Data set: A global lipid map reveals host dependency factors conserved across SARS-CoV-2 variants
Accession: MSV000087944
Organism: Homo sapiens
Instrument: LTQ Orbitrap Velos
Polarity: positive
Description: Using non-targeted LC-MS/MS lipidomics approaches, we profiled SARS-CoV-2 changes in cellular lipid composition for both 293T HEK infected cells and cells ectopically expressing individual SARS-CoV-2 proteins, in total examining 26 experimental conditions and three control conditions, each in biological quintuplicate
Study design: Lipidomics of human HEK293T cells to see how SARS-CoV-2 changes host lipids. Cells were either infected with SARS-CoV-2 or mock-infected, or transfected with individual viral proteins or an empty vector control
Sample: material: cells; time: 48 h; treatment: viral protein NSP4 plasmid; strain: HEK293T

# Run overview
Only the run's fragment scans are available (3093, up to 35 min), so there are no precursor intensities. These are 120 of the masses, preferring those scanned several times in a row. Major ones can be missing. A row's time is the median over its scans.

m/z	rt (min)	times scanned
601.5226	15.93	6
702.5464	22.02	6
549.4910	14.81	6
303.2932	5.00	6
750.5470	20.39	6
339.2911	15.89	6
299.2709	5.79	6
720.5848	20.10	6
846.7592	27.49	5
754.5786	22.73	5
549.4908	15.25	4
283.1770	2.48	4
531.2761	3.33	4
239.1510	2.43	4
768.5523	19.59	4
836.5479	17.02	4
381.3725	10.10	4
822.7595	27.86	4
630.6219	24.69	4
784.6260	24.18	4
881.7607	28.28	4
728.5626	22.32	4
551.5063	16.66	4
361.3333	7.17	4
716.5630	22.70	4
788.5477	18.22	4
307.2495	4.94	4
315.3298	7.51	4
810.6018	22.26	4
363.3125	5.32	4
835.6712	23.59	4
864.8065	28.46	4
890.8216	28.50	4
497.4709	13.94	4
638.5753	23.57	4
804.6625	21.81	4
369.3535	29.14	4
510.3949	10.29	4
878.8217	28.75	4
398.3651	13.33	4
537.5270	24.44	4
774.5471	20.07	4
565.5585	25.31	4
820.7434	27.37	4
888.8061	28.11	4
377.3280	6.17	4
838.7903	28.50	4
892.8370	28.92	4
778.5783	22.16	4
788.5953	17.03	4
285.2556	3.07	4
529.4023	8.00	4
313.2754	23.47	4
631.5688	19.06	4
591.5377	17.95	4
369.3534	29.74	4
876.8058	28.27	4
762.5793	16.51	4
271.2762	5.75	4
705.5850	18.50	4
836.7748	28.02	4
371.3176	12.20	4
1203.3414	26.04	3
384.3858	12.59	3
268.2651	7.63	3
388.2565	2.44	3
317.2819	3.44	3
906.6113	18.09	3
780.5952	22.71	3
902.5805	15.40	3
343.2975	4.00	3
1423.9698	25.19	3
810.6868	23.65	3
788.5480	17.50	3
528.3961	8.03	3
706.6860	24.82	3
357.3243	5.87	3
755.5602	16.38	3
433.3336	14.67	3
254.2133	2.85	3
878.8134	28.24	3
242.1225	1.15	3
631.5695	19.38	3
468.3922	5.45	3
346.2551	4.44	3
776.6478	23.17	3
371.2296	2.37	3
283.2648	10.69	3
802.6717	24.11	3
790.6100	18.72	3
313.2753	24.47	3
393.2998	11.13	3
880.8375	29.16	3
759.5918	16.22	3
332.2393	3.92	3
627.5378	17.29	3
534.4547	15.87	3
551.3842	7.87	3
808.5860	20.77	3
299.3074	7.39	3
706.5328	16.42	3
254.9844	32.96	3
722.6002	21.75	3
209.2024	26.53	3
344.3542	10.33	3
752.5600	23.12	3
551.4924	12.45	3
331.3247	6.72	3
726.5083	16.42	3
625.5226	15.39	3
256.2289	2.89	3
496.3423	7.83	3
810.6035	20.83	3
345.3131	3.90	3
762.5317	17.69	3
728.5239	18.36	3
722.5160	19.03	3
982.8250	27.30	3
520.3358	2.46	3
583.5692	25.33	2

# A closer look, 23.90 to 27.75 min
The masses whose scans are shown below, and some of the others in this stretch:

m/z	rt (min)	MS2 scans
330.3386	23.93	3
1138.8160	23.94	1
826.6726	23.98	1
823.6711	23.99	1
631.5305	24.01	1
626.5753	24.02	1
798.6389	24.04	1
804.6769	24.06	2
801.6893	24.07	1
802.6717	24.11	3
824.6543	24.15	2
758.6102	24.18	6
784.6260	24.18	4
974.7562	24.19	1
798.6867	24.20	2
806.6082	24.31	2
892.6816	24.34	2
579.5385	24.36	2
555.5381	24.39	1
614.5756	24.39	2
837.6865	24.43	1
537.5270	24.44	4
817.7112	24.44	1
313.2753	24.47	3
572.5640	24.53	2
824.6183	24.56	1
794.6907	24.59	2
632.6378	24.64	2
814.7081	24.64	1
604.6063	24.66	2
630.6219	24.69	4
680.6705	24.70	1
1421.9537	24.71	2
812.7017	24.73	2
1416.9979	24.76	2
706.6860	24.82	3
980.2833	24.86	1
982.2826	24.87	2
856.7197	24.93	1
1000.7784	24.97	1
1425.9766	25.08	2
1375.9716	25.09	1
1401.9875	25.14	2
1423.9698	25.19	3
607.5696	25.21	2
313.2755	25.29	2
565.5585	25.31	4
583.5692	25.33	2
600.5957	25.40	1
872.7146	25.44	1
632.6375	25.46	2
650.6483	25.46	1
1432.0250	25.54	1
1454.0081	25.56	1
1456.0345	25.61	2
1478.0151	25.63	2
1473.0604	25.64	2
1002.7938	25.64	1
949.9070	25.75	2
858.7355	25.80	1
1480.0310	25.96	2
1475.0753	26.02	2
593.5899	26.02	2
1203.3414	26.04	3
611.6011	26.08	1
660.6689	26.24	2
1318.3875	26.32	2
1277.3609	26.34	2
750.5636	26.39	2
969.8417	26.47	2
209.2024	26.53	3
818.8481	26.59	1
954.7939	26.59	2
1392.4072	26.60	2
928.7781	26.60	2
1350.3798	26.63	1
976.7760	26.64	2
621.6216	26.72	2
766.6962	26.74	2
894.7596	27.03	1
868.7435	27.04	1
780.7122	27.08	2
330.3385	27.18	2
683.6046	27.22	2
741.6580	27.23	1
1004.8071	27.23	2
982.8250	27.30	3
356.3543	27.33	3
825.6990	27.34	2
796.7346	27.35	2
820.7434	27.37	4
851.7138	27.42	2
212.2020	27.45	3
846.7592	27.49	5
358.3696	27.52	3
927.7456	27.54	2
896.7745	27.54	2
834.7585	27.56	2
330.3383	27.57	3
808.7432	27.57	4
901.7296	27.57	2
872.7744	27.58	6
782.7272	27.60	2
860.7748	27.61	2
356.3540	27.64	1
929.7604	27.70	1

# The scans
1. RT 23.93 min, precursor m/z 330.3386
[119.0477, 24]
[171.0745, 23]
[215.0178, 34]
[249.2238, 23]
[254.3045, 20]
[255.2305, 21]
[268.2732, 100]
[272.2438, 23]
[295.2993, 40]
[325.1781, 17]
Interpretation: Ion formula probably C20H44NO2+. Much of the strong signal is not assigned to this ion.

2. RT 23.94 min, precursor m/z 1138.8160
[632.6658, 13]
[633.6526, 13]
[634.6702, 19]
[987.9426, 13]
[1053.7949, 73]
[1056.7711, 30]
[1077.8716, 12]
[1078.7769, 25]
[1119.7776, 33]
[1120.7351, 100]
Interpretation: Ion formula probably C60H114NO18+. What was isolated is the M+2 isotope of that ion.

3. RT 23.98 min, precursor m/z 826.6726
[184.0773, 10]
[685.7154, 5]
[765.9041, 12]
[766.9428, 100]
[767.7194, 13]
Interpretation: Ion formula probably C48H93NO7P+. This scan alone may not settle the call. Much of the strong signal is not assigned to this ion.

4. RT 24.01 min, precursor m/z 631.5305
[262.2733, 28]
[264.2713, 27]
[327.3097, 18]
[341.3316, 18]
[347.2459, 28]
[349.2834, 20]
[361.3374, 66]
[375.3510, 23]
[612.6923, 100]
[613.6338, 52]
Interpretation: Ion formula probably C38H72NaO5+. Another ion of the same compound would help confirm this.

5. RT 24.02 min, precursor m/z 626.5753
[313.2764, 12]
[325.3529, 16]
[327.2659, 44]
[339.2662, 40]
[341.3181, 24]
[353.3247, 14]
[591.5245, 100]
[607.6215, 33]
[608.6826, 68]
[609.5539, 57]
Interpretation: Ion formula probably C38H76NO5+.

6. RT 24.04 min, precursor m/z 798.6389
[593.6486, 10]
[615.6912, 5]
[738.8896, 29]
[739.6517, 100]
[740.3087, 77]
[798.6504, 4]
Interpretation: Ion formula probably C44H90NNaO7P+. This scan alone may not settle the call.

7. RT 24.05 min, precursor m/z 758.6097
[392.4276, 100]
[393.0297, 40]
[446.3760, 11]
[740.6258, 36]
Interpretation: Probably PE 38:0, C43H86NO8P, as [M+H-H2O]+. This scan alone may not settle the call.
Peak formulas, by exact mass: 392.4276: C27H54N+

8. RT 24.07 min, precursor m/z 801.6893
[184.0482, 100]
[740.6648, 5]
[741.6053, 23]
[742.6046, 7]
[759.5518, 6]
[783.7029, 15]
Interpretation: Ion formula probably C46H94N2O6P+. This scan alone may not settle the call.

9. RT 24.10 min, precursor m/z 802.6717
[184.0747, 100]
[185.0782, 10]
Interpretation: [M+H]+ of PC O-38:1, C46H92NO7P (rule-based lipid annotation).
Peak formulas, by exact mass: 184.0747: C5H15NO4P+

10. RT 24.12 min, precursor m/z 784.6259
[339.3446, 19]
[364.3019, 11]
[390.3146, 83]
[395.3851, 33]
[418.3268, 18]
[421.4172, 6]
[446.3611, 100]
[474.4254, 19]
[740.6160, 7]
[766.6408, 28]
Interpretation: Ion formula probably C45H87NO7P+.

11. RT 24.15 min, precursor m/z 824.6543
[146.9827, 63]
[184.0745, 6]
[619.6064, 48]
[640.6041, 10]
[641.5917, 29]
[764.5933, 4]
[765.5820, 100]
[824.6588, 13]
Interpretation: Appears at about the same time as scan 9, and the two masses fit one molecule, C46H92NO7P, as [M+H]+ there and [M+Na]+ here. The ion is then C46H92NNaO7P+.
Peak formulas, by exact mass: 146.9827: C2H5NaO4P+; 619.6064: C41H79O3+; 640.6041: C41H79NNaO2+; 641.5917: C43H77O3+; 765.5820: C43H83NaO7P+ (loss of C3H9N); 824.6588: C46H92NNaO7P+ (precursor)

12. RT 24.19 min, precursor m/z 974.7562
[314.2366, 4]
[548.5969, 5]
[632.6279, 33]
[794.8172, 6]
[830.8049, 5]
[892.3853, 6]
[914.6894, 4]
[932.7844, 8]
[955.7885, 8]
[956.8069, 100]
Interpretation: Ion formula probably C54H104NO13+. Much of the strong signal is not assigned to this ion.

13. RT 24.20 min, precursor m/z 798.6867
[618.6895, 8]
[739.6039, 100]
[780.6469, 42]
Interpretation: Ion formula probably C47H92NO8+. This scan alone may not settle the call.

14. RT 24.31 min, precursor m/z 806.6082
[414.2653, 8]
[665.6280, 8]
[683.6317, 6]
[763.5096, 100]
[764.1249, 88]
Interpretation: Ion formula probably C45H86NNaO7P+. Another ion of the same compound would help confirm this. Much of the strong signal is not assigned to this ion.

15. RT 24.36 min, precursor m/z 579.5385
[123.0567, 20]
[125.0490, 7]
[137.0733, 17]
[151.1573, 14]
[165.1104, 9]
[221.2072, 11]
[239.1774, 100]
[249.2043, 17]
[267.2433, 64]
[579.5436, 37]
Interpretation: Composition C37H71O4+; not identified further. This scan alone may not settle the call.

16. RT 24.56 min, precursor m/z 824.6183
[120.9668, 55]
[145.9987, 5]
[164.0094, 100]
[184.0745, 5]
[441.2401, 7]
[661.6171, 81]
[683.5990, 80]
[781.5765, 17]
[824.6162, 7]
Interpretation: Composition C45H88NNaO8P+; not identified further.
Peak formulas, by exact mass: 145.9987: C2H6NNaO3P+; 164.0094: C2H8NNaO4P+; 441.2401: C21H39NaO6P+; 661.6171: C43H81O4+; 683.5990: C43H80NaO4+; 781.5765: C43H83NaO8P+ (loss of C2H5N); 824.6162: C45H88NNaO8P+ (precursor)

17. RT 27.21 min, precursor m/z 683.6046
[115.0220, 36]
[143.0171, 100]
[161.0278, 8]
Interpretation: Ion formula probably C42H83O4S+.
Peak formulas, by exact mass: 115.0220: C5H7OS+; 143.0171: C6H7O2S+; 161.0278: C6H9O3S+

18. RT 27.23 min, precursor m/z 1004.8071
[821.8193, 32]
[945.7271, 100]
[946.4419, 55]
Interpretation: Composition C58H112NNaO8P+; not identified further. This scan alone may not settle the call.

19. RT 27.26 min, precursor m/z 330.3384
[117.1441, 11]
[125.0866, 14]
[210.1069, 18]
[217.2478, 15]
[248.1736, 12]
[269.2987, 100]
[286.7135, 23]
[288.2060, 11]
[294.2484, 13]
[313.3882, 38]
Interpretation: Ion formula probably C20H44NO2+. Much of the strong signal is not assigned to this ion.

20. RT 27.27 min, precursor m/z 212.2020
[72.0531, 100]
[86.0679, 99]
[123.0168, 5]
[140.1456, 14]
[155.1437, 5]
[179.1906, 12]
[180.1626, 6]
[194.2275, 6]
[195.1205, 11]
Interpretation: Ion formula probably C13H26NO+. Much of the strong signal is not assigned to this ion.

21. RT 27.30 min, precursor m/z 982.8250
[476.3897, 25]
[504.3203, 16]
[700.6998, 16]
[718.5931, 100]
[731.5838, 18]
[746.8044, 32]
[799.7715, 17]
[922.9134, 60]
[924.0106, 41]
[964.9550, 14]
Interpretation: Composition C58H113NO8P+; not identified further. Another ion of the same compound would help confirm this.

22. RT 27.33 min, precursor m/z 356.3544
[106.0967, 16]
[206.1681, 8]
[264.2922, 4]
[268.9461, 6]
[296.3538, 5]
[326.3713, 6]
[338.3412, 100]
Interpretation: Ion formula probably C22H46NO2+.

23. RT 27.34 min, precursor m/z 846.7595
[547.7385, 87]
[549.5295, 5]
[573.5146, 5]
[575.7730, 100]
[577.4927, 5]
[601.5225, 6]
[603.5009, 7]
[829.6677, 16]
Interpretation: Ion formula probably C53H100NO6+. This scan alone may not settle the call. Much of the strong signal is not assigned to this ion.

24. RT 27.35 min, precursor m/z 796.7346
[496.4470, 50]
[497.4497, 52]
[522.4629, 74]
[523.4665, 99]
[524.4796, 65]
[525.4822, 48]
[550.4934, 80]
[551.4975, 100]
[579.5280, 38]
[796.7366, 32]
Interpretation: Ion formula probably C49H96NO6+. What was isolated is the M+2 isotope of that ion.

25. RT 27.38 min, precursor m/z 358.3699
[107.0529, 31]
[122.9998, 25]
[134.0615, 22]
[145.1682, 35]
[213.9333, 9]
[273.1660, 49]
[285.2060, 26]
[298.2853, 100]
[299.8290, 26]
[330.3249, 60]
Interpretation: Ion formula probably C22H48NO2+.

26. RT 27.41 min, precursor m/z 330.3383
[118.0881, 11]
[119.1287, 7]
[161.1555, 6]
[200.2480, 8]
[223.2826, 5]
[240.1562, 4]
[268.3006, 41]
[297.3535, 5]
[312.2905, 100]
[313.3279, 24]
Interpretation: Composition C20H44NO2+; not identified further. Much of the strong signal is not assigned to this ion.

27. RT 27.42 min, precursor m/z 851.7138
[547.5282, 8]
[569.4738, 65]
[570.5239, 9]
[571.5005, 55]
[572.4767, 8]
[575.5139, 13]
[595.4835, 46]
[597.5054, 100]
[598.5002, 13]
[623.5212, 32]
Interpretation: Composition C53H96NaO6+; not identified further. This scan alone may not settle the call.

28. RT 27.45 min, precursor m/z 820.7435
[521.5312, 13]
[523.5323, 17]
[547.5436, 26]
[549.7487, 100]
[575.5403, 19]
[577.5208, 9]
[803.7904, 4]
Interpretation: Ion formula probably C51H98NO6+. Much of the strong signal is not assigned to this ion.

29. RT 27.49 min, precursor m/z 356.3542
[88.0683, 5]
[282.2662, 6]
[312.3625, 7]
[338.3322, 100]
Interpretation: Composition C22H46NO2+; not identified further. Much of the strong signal is not assigned to this ion.

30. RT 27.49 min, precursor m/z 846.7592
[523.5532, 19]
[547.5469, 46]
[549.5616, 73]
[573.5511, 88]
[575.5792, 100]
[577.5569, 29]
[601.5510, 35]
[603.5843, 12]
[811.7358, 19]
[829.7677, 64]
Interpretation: Composition C53H100NO6+; not identified further.

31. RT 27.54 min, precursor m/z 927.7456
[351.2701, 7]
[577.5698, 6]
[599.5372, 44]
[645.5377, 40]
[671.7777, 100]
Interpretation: Composition C59H100NaO6+; not identified further. This scan alone may not settle the call.

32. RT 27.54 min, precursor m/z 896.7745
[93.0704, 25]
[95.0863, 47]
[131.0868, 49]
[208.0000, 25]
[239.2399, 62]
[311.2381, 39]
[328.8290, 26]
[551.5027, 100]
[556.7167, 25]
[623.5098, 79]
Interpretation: Composition C57H102NO6+; not identified further.

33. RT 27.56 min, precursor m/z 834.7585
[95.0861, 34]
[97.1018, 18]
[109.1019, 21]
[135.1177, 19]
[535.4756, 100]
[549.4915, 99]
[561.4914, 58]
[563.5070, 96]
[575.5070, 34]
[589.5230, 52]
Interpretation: Level 3: TG 49:2 | C52H96O6 | [M+NH4]+. Sum composition; the individual chains are not resolved.
Peak formulas, by exact mass: 95.0861: C7H11+; 97.1018: C7H13+; 109.1019: C8H13+; 135.1177: C10H15+; 535.4756: C34H63O4+; 549.4915: C35H65O4+; 561.4914: C36H65O4+; 563.5070: C36H67O4+; 575.5070: C37H67O4+; 589.5230: C38H69O4+

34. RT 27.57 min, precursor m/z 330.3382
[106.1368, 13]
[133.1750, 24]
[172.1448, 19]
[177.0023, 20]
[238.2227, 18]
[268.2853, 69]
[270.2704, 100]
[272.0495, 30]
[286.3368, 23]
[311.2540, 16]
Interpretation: Ion formula probably C20H44NO2+. Much of the strong signal is not assigned to this ion.

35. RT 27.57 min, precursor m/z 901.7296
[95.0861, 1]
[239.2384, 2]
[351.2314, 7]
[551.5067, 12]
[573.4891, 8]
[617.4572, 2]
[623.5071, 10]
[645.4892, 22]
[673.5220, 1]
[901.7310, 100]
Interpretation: Ion formula probably C57H98NaO6+.
Peak formulas, by exact mass: 95.0861: C7H11+; 239.2384: C16H31O+; 351.2314: C22H32NaO2+; 551.5067: C35H67O4+; 573.4891: C35H66NaO4+; 617.4572: C39H62NaO4+; 623.5071: C41H67O4+; 645.4892: C41H66NaO4+; 673.5220: C43H70NaO4+; 901.7310: C57H98NaO6+ (precursor)

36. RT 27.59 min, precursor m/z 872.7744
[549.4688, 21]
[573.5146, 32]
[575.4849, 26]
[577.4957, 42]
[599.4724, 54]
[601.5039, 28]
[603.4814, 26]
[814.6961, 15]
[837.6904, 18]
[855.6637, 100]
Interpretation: Ion formula probably C55H102NO6+. Much of the strong signal is not assigned to this ion.

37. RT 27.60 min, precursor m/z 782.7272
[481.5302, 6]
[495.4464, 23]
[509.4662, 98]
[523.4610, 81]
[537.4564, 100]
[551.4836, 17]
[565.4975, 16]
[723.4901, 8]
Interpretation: Composition C48H96NO6+; not identified further.

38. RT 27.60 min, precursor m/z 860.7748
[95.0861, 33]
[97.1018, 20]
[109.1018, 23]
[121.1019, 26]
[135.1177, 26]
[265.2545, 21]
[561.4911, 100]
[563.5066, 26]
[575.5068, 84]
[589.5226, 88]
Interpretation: Level 3: TG 51:3 | C54H98O6 | [M+NH4]+. Sum composition; the individual chains are not resolved.
Peak formulas, by exact mass: 95.0861: C7H11+; 97.1018: C7H13+; 109.1018: C8H13+; 121.1019: C9H13+; 135.1177: C10H15+; 265.2545: C18H33O+; 561.4911: C36H65O4+; 563.5066: C36H67O4+; 575.5068: C37H67O4+; 589.5226: C38H69O4+

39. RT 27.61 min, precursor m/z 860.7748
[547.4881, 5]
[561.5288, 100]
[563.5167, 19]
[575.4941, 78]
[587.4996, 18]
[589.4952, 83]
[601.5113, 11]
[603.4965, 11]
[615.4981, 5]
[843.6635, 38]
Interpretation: Composition C54H102NO6+; not identified further.
Peak formulas, by exact mass: 561.5288: C37H69O3+; 575.4941: C36H65NO4+•; 601.5113: C38H67NO4+•

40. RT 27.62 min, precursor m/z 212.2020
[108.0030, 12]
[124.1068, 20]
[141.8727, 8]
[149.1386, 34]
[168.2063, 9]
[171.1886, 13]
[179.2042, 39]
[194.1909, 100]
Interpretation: C13H26NO+; most likely C13H25NO as [M+H]+. No structure assigned. Much of the strong signal is not assigned to this ion.

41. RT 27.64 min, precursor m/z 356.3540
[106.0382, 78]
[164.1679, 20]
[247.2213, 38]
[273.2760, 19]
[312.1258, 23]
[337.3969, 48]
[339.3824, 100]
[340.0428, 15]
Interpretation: Composition C22H46NO2+; not identified further. Much of the strong signal is not assigned to this ion.

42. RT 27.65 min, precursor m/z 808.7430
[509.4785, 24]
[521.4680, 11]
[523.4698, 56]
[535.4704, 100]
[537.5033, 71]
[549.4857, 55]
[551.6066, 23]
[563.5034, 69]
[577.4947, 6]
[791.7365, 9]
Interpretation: Composition C50H98NO6+; not identified further.

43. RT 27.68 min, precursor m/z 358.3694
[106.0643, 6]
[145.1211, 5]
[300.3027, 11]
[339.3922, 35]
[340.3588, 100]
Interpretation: Composition C22H48NO2+; not identified further.
Peak formulas, by exact mass: 340.3588: C22H46NO+ (loss of H2O)

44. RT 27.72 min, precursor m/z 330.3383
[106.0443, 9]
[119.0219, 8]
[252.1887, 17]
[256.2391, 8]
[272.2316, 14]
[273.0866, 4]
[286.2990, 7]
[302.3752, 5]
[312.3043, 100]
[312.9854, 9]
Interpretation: Composition C20H44NO2+; not identified further.

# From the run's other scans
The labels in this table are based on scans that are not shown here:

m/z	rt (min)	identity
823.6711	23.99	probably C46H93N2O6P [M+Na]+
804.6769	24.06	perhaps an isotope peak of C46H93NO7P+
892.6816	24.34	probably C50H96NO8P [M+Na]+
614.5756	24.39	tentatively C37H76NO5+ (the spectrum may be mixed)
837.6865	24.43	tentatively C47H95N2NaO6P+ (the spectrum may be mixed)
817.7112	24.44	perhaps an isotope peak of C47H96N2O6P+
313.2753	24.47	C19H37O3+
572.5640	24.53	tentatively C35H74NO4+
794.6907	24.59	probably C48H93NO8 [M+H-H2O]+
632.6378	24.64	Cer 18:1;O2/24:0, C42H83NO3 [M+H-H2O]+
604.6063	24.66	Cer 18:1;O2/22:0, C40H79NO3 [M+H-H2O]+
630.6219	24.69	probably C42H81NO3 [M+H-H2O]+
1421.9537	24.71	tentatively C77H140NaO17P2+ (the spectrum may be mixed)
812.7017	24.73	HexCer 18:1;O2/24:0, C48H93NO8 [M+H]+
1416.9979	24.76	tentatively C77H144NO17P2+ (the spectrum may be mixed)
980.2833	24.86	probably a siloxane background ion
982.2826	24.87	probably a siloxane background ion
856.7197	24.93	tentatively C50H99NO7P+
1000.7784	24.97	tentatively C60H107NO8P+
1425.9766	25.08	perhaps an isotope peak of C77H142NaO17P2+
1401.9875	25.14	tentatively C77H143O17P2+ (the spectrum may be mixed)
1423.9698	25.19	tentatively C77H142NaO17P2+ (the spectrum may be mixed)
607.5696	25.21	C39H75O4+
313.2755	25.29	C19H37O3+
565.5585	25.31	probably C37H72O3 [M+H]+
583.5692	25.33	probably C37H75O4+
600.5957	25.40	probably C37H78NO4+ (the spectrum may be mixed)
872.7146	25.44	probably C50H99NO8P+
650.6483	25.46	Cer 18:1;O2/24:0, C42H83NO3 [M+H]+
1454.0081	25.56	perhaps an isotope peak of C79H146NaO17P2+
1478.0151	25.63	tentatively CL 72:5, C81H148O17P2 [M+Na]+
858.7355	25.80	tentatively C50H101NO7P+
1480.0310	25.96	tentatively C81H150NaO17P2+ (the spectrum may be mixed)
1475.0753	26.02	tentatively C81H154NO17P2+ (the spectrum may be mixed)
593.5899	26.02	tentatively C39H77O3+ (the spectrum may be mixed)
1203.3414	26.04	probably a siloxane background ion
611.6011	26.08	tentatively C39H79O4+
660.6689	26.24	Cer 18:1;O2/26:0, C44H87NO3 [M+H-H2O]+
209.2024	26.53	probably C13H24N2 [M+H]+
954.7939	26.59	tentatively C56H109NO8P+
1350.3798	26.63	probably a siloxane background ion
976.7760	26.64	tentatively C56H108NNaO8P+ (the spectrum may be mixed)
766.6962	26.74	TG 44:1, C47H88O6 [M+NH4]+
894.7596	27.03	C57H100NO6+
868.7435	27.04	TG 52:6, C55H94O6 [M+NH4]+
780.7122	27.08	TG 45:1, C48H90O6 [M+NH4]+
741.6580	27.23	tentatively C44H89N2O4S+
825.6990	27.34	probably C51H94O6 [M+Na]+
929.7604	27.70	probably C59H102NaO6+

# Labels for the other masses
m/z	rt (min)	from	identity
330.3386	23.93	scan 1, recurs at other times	tentatively C20H44NO2+ (the spectrum may be mixed) (perhaps background, or a peak's tail)
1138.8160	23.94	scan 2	perhaps an isotope peak of C60H114NO18+
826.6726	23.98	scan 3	tentatively C48H93NO7P+ (the spectrum may be mixed)
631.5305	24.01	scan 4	tentatively C38H72NaO5+
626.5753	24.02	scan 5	tentatively C38H76NO5+
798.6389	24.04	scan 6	tentatively C44H90NNaO7P+
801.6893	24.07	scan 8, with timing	probably [M+H]+ of the molecule that gives 823.6711 (C46H93N2O6P)
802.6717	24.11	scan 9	PC O-38:1, C46H92NO7P [M+H]+
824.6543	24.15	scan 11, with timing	probably [M+Na]+ of the molecule that gives 802.6717 (PC O-38:1)
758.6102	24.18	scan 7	likely PE 38:0, C43H86NO8P [M+H-H2O]+
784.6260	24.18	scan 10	tentatively C45H87NO7P+
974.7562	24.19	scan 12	tentatively C54H104NO13+ (the spectrum may be mixed)
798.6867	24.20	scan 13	tentatively C47H92NO8+
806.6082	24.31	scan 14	tentatively C45H86NNaO7P+ (the spectrum may be mixed)
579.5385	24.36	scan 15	probably C37H71O4+
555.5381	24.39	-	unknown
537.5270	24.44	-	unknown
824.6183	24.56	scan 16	C45H88NNaO8P+
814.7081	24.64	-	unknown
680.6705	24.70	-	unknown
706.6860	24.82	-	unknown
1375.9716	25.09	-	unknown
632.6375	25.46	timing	probably [M+H-H2O]+ of the molecule that gives 650.6483 (Cer 18:1;O2/24:0)
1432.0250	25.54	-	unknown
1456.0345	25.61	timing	probably [M+H]+ of the molecule that gives 1478.0151 (tentatively CL 72:5)
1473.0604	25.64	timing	probably [M+NH4]+ of the molecule that gives 1478.0151 (tentatively CL 72:5)
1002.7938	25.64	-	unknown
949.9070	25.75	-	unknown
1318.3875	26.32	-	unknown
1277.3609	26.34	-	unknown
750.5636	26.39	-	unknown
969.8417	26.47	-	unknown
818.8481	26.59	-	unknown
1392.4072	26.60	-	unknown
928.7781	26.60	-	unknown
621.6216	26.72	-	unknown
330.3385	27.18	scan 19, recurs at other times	tentatively C20H44NO2+ (the spectrum may be mixed) (perhaps background, or a peak's tail)
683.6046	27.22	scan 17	tentatively C42H83O4S+
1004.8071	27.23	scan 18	probably C58H112NNaO8P+
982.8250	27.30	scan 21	probably C58H113NO8P+
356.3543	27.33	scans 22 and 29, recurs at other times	tentatively C22H46NO2+ (perhaps background, or a peak's tail)
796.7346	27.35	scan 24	perhaps an isotope peak of C49H96NO6+
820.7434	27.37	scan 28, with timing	probably [M+NH4]+ of the molecule that gives 825.6990 (C51H94O6)
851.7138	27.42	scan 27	probably C53H96NaO6+
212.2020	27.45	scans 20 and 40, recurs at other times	probably C13H25NO [M+H]+ (the spectrum may be mixed) (perhaps background, or a peak's tail)
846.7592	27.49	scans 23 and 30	tentatively C53H100NO6+ (the spectrum may be mixed)
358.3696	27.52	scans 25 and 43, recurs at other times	tentatively C22H48NO2+ (perhaps background, or a peak's tail)
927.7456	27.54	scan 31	probably C59H100NaO6+
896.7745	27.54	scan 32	probably C57H102NO6+
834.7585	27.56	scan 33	TG 49:2, C52H96O6 [M+NH4]+
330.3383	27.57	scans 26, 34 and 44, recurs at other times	probably C20H44NO2+ (the spectrum may be mixed) (perhaps background, or a peak's tail)
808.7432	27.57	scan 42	probably C50H98NO6+
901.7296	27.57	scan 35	tentatively C57H98NaO6+
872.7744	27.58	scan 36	tentatively C55H102NO6+ (the spectrum may be mixed)
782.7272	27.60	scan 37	probably C48H96NO6+
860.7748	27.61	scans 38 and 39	TG 51:3, C54H98O6 [M+NH4]+
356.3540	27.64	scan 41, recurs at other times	probably C22H46NO2+ (the spectrum may be mixed) (perhaps background, or a peak's tail)

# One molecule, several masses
- At 23.99 min, 2 masses probably come from one molecule, C46H93N2O6P: 823.6711 [M+Na]+ and 801.6893 [M+H]+.
- At 24.11 min, 2 masses probably come from one molecule, PC O-38:1 (C46H92NO7P): 802.6717 [M+H]+ and 824.6543 [M+Na]+.
- At 25.46 min, 2 masses probably come from one molecule, Cer 18:1;O2/24:0 (C42H83NO3): 650.6483 [M+H]+ and 632.6375 [M+H-H2O]+.
- At 25.63 min, 3 masses probably come from one molecule, tentatively CL 72:5 (C81H148O17P2): 1478.0151 [M+Na]+, 1456.0345 [M+H]+ and 1473.0604 [M+NH4]+.
- At 27.34 min, 2 masses probably come from one molecule, C51H94O6: 825.6990 [M+Na]+ and 820.7434 [M+NH4]+.